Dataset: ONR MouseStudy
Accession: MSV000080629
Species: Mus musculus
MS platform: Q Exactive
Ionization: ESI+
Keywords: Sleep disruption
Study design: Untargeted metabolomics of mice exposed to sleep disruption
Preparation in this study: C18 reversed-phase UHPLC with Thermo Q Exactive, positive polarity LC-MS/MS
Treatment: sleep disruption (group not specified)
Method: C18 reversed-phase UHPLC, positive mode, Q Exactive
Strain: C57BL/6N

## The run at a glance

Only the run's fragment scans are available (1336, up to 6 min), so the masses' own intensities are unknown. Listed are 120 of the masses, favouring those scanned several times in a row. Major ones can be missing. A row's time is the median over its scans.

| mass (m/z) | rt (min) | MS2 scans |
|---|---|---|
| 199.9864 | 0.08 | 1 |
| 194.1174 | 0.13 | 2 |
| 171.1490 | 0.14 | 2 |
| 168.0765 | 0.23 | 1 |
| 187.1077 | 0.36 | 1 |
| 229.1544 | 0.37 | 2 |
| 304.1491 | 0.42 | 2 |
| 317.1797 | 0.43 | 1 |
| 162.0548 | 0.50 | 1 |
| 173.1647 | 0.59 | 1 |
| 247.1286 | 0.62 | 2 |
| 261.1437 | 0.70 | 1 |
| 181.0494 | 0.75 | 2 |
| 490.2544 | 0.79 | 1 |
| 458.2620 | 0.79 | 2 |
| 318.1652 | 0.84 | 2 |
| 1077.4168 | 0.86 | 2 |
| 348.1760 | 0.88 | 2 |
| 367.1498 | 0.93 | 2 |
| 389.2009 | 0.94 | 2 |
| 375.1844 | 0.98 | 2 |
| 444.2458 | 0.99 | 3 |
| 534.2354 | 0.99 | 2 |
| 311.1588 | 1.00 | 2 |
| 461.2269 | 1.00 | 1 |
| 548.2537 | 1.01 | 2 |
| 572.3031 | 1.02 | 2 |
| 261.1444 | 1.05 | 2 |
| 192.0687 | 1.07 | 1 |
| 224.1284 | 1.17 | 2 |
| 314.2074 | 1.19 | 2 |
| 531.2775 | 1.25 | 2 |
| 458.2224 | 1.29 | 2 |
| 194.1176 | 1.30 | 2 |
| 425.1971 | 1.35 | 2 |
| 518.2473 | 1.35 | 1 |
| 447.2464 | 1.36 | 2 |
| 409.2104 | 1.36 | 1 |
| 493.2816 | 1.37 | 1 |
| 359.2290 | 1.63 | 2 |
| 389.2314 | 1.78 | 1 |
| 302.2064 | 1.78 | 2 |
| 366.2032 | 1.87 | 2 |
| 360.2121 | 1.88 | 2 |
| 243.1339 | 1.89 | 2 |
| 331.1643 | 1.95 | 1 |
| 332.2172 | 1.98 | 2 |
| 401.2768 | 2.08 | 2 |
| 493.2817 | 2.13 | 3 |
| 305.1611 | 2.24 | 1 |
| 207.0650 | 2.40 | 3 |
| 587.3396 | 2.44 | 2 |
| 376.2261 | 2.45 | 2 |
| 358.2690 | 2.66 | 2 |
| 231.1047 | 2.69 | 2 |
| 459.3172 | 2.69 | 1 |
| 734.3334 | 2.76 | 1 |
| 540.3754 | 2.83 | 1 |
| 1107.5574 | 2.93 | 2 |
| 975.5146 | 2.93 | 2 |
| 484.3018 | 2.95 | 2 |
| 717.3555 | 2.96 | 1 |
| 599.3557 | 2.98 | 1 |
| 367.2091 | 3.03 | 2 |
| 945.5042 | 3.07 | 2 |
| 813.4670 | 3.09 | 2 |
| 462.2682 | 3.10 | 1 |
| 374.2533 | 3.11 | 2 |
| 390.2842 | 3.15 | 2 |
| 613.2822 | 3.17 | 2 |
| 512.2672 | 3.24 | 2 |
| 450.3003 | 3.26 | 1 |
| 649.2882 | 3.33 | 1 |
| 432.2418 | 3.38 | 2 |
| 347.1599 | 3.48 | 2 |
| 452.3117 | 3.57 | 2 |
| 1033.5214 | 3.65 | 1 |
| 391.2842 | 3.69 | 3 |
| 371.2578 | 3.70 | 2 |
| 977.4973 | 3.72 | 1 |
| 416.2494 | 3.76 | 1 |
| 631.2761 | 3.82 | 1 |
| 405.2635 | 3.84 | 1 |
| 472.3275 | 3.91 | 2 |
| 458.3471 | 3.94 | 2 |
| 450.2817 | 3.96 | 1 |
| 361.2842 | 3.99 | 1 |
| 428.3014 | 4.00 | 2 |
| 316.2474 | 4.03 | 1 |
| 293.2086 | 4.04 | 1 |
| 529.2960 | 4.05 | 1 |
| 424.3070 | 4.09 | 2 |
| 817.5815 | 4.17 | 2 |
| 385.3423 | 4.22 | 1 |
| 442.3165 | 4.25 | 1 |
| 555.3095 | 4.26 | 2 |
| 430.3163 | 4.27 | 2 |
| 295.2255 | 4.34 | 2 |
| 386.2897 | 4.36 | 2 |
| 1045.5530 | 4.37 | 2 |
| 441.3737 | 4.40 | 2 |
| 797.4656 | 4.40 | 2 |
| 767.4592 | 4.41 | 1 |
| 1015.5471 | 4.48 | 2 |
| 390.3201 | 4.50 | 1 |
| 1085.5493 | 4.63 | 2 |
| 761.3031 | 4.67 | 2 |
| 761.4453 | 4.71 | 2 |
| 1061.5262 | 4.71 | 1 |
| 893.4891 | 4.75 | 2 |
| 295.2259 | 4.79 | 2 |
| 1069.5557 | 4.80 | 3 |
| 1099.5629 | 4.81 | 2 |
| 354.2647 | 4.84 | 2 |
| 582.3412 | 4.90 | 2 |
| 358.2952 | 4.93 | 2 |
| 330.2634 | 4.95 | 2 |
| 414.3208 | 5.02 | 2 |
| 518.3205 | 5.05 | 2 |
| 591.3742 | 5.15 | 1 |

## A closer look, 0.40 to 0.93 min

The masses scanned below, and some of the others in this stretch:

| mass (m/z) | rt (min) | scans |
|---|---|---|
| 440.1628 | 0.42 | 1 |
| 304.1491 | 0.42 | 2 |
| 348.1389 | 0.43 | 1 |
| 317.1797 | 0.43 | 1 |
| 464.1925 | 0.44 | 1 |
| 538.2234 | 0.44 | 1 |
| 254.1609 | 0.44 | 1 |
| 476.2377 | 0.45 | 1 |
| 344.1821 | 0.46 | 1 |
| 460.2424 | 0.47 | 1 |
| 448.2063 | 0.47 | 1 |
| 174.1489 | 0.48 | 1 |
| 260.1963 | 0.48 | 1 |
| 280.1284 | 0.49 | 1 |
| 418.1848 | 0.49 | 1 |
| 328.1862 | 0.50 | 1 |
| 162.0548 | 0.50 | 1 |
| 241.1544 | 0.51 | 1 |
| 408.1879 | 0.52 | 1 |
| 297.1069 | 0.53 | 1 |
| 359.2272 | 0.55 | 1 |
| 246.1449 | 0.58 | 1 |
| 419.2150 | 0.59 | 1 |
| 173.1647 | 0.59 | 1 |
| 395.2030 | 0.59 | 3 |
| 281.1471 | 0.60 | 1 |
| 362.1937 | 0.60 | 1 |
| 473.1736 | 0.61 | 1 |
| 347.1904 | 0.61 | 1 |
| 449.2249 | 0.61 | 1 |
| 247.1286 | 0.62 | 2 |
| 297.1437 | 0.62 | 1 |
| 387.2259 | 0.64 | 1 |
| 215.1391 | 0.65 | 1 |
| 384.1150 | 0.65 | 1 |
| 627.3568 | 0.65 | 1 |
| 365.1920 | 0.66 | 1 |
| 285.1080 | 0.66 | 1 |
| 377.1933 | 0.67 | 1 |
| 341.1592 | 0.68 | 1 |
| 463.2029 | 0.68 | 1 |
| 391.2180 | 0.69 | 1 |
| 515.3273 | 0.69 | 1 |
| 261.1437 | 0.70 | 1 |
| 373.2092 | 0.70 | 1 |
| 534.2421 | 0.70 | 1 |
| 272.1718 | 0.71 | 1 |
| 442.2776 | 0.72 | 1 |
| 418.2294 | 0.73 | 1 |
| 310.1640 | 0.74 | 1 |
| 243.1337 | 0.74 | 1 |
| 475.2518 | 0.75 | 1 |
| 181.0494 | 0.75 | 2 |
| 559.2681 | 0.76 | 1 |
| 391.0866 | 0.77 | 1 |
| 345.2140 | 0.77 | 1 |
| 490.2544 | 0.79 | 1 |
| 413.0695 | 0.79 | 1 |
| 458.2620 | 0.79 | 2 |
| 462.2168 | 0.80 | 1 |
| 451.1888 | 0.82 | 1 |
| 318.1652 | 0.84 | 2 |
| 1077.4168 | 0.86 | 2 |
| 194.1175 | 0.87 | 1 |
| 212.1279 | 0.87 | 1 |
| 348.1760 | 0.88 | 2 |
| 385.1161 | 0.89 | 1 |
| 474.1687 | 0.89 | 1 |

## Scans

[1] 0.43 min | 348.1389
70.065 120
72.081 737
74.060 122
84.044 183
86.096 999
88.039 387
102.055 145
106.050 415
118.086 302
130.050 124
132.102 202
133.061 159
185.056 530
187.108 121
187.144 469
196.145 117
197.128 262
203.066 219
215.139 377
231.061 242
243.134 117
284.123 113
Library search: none. Formula candidates: C13H22N3O8+ 0.29. Losses from the precursor: CH2O2 + H2O to 284.123. Fragments with one fitting formula: 118.086 C5H12NO2+, 106.050 C3H8NO3+, 88.039 C3H6NO2+, 86.096 C5H12N+, 72.081 C4H10N+.

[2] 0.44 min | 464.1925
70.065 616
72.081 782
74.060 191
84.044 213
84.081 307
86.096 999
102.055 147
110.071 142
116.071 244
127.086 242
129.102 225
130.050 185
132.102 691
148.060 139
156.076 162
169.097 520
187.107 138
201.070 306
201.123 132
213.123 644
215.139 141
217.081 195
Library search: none. Formula candidates: C24H26N5O5+ 0.24. Fragments with one fitting formula: 132.102 C6H14NO2+, 86.096 C5H12N+, 84.081 C5H10N+, 72.081 C4H10N+, 70.065 C4H8N+.

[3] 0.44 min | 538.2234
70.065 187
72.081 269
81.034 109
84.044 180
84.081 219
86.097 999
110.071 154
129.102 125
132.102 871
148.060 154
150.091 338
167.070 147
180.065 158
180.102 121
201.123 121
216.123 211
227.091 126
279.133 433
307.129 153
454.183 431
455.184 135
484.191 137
Assigned ions: 132.102 C6H14NO2+, 86.097 C5H12N+. Ion formula probably C21H36N3O13+. (p = 0.52)

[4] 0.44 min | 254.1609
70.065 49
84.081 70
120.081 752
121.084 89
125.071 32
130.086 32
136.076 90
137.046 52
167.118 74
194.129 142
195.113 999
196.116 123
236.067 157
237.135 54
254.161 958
Peaks explained: 195.113 C10H15N2O2+, 120.081 C8H10N+. [M+H]+ of C11H19N5O2; a weak lead is Verpacamide A, NC(N)=NCCCC1NC(=O)C2CCCN2C1=O or something close to it. (p = 0.55) Class: Carboxylic acids and derivatives.

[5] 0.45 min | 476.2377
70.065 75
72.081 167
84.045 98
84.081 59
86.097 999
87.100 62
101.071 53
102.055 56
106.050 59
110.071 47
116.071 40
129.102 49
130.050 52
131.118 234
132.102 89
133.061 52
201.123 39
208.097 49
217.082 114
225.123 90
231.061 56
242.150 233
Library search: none. Formula candidates: C24H34N3O7+ 0.09. Fragments with one fitting formula: 132.102 C6H14NO2+, 131.118 C6H15N2O+, 86.097 C5H12N+, 84.045 C4H6NO+, 72.081 C4H10N+.

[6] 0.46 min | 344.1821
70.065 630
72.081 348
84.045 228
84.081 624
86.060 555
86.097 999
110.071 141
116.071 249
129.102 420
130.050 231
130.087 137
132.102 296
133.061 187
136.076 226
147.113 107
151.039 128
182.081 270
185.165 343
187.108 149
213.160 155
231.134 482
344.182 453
Ion formula probably C15H26N3O6+. This ion alone may not settle the call. (p = 0.60)

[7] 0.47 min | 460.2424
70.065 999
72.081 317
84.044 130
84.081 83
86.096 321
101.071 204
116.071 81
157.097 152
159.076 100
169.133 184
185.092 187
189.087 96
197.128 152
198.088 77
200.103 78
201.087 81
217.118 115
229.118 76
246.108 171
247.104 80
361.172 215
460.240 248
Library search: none. No confident formula. Fragments with one fitting formula: 157.097 C7H13N2O2+, 101.071 C4H9N2O+, 86.096 C5H12N+, 72.081 C4H10N+, 70.065 C4H8N+.

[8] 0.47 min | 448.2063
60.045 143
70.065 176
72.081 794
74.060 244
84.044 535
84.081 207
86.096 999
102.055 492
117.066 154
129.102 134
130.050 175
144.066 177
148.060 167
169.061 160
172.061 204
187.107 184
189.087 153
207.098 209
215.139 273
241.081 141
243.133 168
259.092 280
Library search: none. Formula candidates: C22H30N3O7+ 0.17. Fragments with one fitting formula: 102.055 C4H8NO2+, 86.096 C5H12N+, 84.044 C4H6NO+, 74.060 C3H8NO+, 72.081 C4H10N+.

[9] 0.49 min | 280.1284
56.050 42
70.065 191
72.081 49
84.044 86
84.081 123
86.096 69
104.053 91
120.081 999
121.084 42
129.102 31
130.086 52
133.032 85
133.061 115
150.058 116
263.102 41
Assigned product ions: 133.061 C4H9N2O3+, 120.081 C8H10N+, 86.096 C5H12N+, 84.081 C5H10N+, 84.044 C4H6NO+, 70.065 C4H8N+. [M+H]+ of C13H17N3O4; a weak lead is Phe-Asn, NC(=O)CC(NC(=O)C(N)Cc1ccccc1)C(=O)O or something close to it. (p = 0.58) Class: Carboxylic acids and derivatives.

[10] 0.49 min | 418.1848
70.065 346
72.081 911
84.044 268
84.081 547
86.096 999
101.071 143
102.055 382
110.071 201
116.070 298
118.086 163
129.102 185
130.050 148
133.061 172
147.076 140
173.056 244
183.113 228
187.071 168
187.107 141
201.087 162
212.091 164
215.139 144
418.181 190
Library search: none. No confident formula. Fragments with one fitting formula: 102.055 C4H8NO2+, 86.096 C5H12N+, 84.081 C5H10N+, 72.081 C4H10N+, 70.065 C4H8N+.

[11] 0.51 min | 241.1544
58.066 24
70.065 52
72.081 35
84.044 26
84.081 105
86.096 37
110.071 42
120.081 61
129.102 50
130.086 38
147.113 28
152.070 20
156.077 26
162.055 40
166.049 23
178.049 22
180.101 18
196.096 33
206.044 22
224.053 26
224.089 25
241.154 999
Assigned ions: 129.102 C6H13N2O+, 120.081 C8H10N+, 84.081 C5H10N+, 70.065 C4H8N+. Ion formula probably C12H21N2O3+. (p = 0.70)

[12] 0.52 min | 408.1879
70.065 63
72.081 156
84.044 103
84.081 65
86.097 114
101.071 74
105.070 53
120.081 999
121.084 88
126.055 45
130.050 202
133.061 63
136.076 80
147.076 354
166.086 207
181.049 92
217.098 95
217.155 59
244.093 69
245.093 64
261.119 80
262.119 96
Likely Phe-Asn-Gln, NC(=O)CCC(NC(=O)C(CC(N)=O)NC(=O)C(N)Cc1ccccc1)C(=O)O or a close isomer (C18H25N5O6, [M+H]+). (p = 0.74) Class: Polypeptides.

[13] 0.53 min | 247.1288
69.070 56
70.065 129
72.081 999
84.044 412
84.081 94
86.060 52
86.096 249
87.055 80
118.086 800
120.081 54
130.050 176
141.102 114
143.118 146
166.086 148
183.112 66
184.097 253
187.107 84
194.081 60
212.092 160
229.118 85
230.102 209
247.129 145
Fragments: 230.102 C10H16NO5+, 184.097 C9H14NO3+, 118.086 C5H12NO2+, 86.096 C5H12N+, 84.044 C4H6NO+, 72.081 C4H10N+. Ion C10H19N2O5+, likely [M+H]+ of C10H18N2O5; structure open. (p = 0.96). Class: Carboxylic acids and derivatives.
Chance of each structure for C10H18N2O5 [M+H]+: gamma-glutamylvaline, CC(C)C(NC(=O)CCC(N)C(=O)O)C(=O)O (0.34); 2-amino-5-[[(1S)-1-carboxybutyl]amino]-5-oxopentanoic acid, CCCC(NC(=O)CCC(N)C(=O)O)C(=O)O (0.10); H-glu-val-oh, CC(C)C(NC(=O)C(N)CCC(=O)O)C(=O)O (0.03); something else (0.53)

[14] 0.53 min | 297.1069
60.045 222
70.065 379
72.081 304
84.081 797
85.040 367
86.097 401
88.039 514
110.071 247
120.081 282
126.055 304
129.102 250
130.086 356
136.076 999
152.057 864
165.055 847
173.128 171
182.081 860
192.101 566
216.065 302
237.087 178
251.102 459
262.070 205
Peaks explained: 182.081 C9H12NO3+, 165.055 C9H9O3+, 136.076 C8H10NO+. Likely Aspartyltyrosine, NC(CC(=O)O)C(=O)NC(Cc1ccc(O)cc1)C(=O)O or a close isomer (C13H16N2O6, [M+H]+). (p = 0.75)

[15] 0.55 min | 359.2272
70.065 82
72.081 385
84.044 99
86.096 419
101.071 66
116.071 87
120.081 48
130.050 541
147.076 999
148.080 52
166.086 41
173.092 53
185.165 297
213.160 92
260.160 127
Peaks explained: 260.160 C11H22N3O4+, 185.165 C10H21N2O+, 147.076 C5H11N2O3+, 130.050 C5H8NO3+, 86.096 C5H12N+, 72.081 C4H10N+. Ion C16H31N4O5+, likely [M+H]+ of C16H30N4O5; structure open. (p = 0.99). Class: Polypeptides.
Chance of each structure for C16H30N4O5 [M+H]+: Val-Leu-Gln, CC(C)CC(NC(=O)C(N)C(C)C)C(=O)NC(CCC(N)=O)C(=O)O (0.21); Val-Ile-Gln, CCC(C)C(NC(=O)C(N)C(C)C)C(=O)NC(CCC(N)=O)C(=O)O (0.12); something else (0.67)

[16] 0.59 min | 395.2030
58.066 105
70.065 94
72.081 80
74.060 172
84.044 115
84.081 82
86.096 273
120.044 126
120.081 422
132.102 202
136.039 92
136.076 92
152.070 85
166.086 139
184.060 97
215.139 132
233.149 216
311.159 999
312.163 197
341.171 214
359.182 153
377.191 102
Fragment formulas: 341.171 C16H25N2O6+, 311.159 C15H23N2O5+, 233.149 C10H21N2O4+, 132.102 C6H14NO2+, 120.081 C8H10N+, 86.096 C5H12N+. Ion C16H31N2O9+, likely [M+H]+ of C16H30N2O9; structure open. (p = 0.72)

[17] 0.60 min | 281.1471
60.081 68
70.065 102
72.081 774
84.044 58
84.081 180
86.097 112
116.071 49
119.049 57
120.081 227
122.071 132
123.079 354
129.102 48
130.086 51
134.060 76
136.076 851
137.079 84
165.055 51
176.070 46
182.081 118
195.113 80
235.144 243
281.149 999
Likely Val-Tyr, CC(C)C(N)C(=O)NC(Cc1ccc(O)cc1)C(=O)O or a close isomer (C14H20N2O4, [M+H]+). (p = 0.71) Class: Carboxylic acids and derivatives.

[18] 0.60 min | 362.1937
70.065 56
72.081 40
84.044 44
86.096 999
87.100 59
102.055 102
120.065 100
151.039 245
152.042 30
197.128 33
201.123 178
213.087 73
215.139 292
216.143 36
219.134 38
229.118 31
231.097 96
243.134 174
Ion C15H28N3O7+, likely [M+H]+ of C15H27N3O7; structure open. A better scan would help confirm this. (p = 0.79).
Chance of each structure for C15H27N3O7 [M+H]+: Leu-Glu-Thr, CC(C)CC(N)C(=O)NC(CCC(=O)O)C(=O)NC(C(=O)O)C(C)O (0.07); Ile-Glu-Thr, CCC(C)C(N)C(=O)NC(CCC(=O)O)C(=O)NC(C(=O)O)C(C)O (0.03); Leu-Thr-Glu, CC(C)CC(N)C(=O)NC(C(=O)NC(CCC(=O)O)C(=O)O)C(C)O (0.03); something else (0.87)

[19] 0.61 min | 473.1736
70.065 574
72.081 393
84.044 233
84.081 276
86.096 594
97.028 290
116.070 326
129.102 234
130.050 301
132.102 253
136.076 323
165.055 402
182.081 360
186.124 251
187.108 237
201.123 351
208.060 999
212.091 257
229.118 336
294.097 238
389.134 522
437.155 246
Ion formula probably C20H29N2O11+. A better scan would help confirm this. (p = 0.66)

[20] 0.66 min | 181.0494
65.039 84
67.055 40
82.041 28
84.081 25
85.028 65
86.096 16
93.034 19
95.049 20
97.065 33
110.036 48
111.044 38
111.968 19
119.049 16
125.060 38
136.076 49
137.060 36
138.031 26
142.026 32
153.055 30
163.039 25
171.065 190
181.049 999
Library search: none. No confident formula. Losses from the precursor: H2O to 163.039, CO to 153.055, CO2 to 137.060, C3H2O3 to 95.049. Fragments with one fitting formula: 125.060 C7H9O2+, 111.044 C6H7O2+, 85.028 C4H5O2+, 67.055 C5H7+, 65.039 C5H5+.

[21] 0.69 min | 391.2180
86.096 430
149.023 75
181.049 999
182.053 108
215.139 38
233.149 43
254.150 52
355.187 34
Ion formula probably C16H31N4O7+. This ion alone may not settle the call. (p = 0.69)

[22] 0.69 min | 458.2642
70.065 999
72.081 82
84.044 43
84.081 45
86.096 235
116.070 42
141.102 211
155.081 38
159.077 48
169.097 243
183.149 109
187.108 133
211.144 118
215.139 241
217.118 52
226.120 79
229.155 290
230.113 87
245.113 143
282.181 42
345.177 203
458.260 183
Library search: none. Formula candidates: C25H36N3O5+ 0.34. Fragments with one fitting formula: 169.097 C8H13N2O2+, 141.102 C7H13N2O+, 86.096 C5H12N+, 72.081 C4H10N+, 70.065 C4H8N+.

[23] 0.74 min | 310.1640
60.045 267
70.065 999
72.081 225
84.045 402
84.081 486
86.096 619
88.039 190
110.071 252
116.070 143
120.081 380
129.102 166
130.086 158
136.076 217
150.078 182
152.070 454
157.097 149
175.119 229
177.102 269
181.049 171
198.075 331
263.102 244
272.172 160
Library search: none. Formula candidates: C16H24NO5+ 0.36. Fragments with one fitting formula: 120.081 C8H10N+, 86.096 C5H12N+, 84.081 C5H10N+, 84.045 C4H6NO+, 70.065 C4H8N+.

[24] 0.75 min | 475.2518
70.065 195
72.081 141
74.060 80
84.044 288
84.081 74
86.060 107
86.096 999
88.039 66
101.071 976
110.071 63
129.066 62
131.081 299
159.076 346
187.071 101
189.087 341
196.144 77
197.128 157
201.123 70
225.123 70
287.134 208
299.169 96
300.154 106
Ion C19H35N6O8+, likely [M+H]+ of C19H34N6O8; structure open. (p = 0.86)

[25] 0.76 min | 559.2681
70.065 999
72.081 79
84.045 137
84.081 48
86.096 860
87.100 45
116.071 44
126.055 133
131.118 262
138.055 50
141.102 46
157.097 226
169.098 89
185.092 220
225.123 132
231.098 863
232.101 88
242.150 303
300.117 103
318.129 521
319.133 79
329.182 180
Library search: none. No confident formula. Fragments with one fitting formula: 157.097 C7H13N2O2+, 131.118 C6H15N2O+, 86.096 C5H12N+, 84.045 C4H6NO+, 70.065 C4H8N+.

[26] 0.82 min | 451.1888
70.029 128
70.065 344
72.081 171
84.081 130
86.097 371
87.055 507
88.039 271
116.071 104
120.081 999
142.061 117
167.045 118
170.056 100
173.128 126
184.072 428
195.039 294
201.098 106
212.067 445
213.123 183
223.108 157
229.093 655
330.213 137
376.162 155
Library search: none. No confident formula. Fragments with one fitting formula: 120.081 C8H10N+, 88.039 C3H6NO2+, 87.055 C3H7N2O+, 86.097 C5H12N+, 70.065 C4H8N+.

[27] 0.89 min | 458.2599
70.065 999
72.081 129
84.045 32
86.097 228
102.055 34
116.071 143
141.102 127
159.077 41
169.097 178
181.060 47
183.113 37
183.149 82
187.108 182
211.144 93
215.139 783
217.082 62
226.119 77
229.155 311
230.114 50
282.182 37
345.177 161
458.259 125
Ion C20H36N5O7+, likely [M+H]+ of C20H35N5O7; structure open. (p = 0.95) Class: Polypeptides.

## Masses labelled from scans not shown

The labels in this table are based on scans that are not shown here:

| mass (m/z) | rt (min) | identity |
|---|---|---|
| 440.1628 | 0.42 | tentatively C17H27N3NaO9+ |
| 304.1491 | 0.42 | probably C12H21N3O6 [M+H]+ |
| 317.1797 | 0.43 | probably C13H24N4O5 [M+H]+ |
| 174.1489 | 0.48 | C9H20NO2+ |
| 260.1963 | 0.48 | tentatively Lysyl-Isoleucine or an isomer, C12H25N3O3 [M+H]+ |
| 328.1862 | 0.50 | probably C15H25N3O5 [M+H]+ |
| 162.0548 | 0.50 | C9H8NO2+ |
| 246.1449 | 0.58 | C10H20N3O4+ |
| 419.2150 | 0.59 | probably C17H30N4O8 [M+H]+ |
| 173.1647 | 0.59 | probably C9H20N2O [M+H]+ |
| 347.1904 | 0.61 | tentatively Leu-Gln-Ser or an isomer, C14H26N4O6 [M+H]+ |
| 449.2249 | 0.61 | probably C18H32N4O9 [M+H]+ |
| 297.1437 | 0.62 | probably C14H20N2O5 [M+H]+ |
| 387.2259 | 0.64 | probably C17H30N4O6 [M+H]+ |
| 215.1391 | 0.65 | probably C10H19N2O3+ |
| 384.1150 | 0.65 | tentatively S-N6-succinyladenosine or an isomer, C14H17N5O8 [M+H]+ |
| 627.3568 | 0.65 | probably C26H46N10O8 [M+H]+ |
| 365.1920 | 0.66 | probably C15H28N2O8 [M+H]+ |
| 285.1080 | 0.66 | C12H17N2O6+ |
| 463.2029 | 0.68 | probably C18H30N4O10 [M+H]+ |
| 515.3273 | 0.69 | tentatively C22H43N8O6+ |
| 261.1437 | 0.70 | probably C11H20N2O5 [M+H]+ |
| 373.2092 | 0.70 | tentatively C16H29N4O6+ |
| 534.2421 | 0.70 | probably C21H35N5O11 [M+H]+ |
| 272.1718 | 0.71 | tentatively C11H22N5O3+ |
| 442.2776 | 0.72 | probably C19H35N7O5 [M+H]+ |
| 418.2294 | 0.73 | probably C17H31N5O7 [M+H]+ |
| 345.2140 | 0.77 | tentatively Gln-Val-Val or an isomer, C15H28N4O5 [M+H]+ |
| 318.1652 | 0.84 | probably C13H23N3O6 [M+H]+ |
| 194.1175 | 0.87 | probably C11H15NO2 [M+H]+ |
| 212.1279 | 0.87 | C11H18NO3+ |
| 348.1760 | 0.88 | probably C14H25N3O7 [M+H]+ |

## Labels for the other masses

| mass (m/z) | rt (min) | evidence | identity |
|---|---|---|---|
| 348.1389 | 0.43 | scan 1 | no label |
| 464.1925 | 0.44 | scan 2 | no label |
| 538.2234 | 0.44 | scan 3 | tentatively C21H36N3O13+ |
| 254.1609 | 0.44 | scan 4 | tentatively Verpacamide A or an isomer, C11H19N5O2 [M+H]+ |
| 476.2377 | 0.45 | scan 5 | no label |
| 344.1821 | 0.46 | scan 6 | tentatively C15H26N3O6+ |
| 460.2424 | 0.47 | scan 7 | no label |
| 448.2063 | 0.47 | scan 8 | no label |
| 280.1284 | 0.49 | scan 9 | tentatively Phe-Asn or an isomer, C13H17N3O4 [M+H]+ |
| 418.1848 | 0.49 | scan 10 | no label |
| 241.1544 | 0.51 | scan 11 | tentatively C12H21N2O3+ |
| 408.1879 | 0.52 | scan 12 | likely Phe-Asn-Gln or an isomer, C18H25N5O6 [M+H]+ |
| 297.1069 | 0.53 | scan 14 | likely Aspartyltyrosine or an isomer, C13H16N2O6 [M+H]+ |
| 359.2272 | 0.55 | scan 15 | probably C16H30N4O5 [M+H]+ |
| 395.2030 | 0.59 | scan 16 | probably C16H30N2O9 [M+H]+ |
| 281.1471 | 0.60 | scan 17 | likely Val-Tyr or an isomer, C14H20N2O4 [M+H]+ |
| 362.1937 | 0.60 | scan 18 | probably C15H27N3O7 [M+H]+ |
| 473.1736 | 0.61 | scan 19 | tentatively C20H29N2O11+ |
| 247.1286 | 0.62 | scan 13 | probably C10H18N2O5 [M+H]+ |
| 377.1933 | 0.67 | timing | probably [M+H-H2O]+ of the molecule that gives 395.2030 (C16H30N2O9) |
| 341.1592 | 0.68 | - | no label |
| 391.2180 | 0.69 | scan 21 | tentatively C16H31N4O7+ |
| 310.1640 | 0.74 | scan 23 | no label |
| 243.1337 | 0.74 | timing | probably [M+H-H2O]+ of the molecule that gives 261.1437 (C11H20N2O5) |
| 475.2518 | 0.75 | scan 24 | probably C19H34N6O8 [M+H]+ |
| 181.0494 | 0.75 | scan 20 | no label |
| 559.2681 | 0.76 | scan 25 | no label |
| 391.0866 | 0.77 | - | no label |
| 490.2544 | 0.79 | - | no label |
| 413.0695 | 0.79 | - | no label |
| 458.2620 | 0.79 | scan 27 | probably C20H35N5O7 [M+H]+ |
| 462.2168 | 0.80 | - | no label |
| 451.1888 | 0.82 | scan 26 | no label |
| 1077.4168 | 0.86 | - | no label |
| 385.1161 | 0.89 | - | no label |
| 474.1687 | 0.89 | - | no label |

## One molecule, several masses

- At 0.59 min, 2 masses probably come from one molecule, C16H30N2O9: 395.2030 [M+H]+ and 377.1933 [M+H-H2O]+.
- At 0.70 min, 2 masses probably come from one molecule, C11H20N2O5: 261.1437 [M+H]+ and 243.1337 [M+H-H2O]+.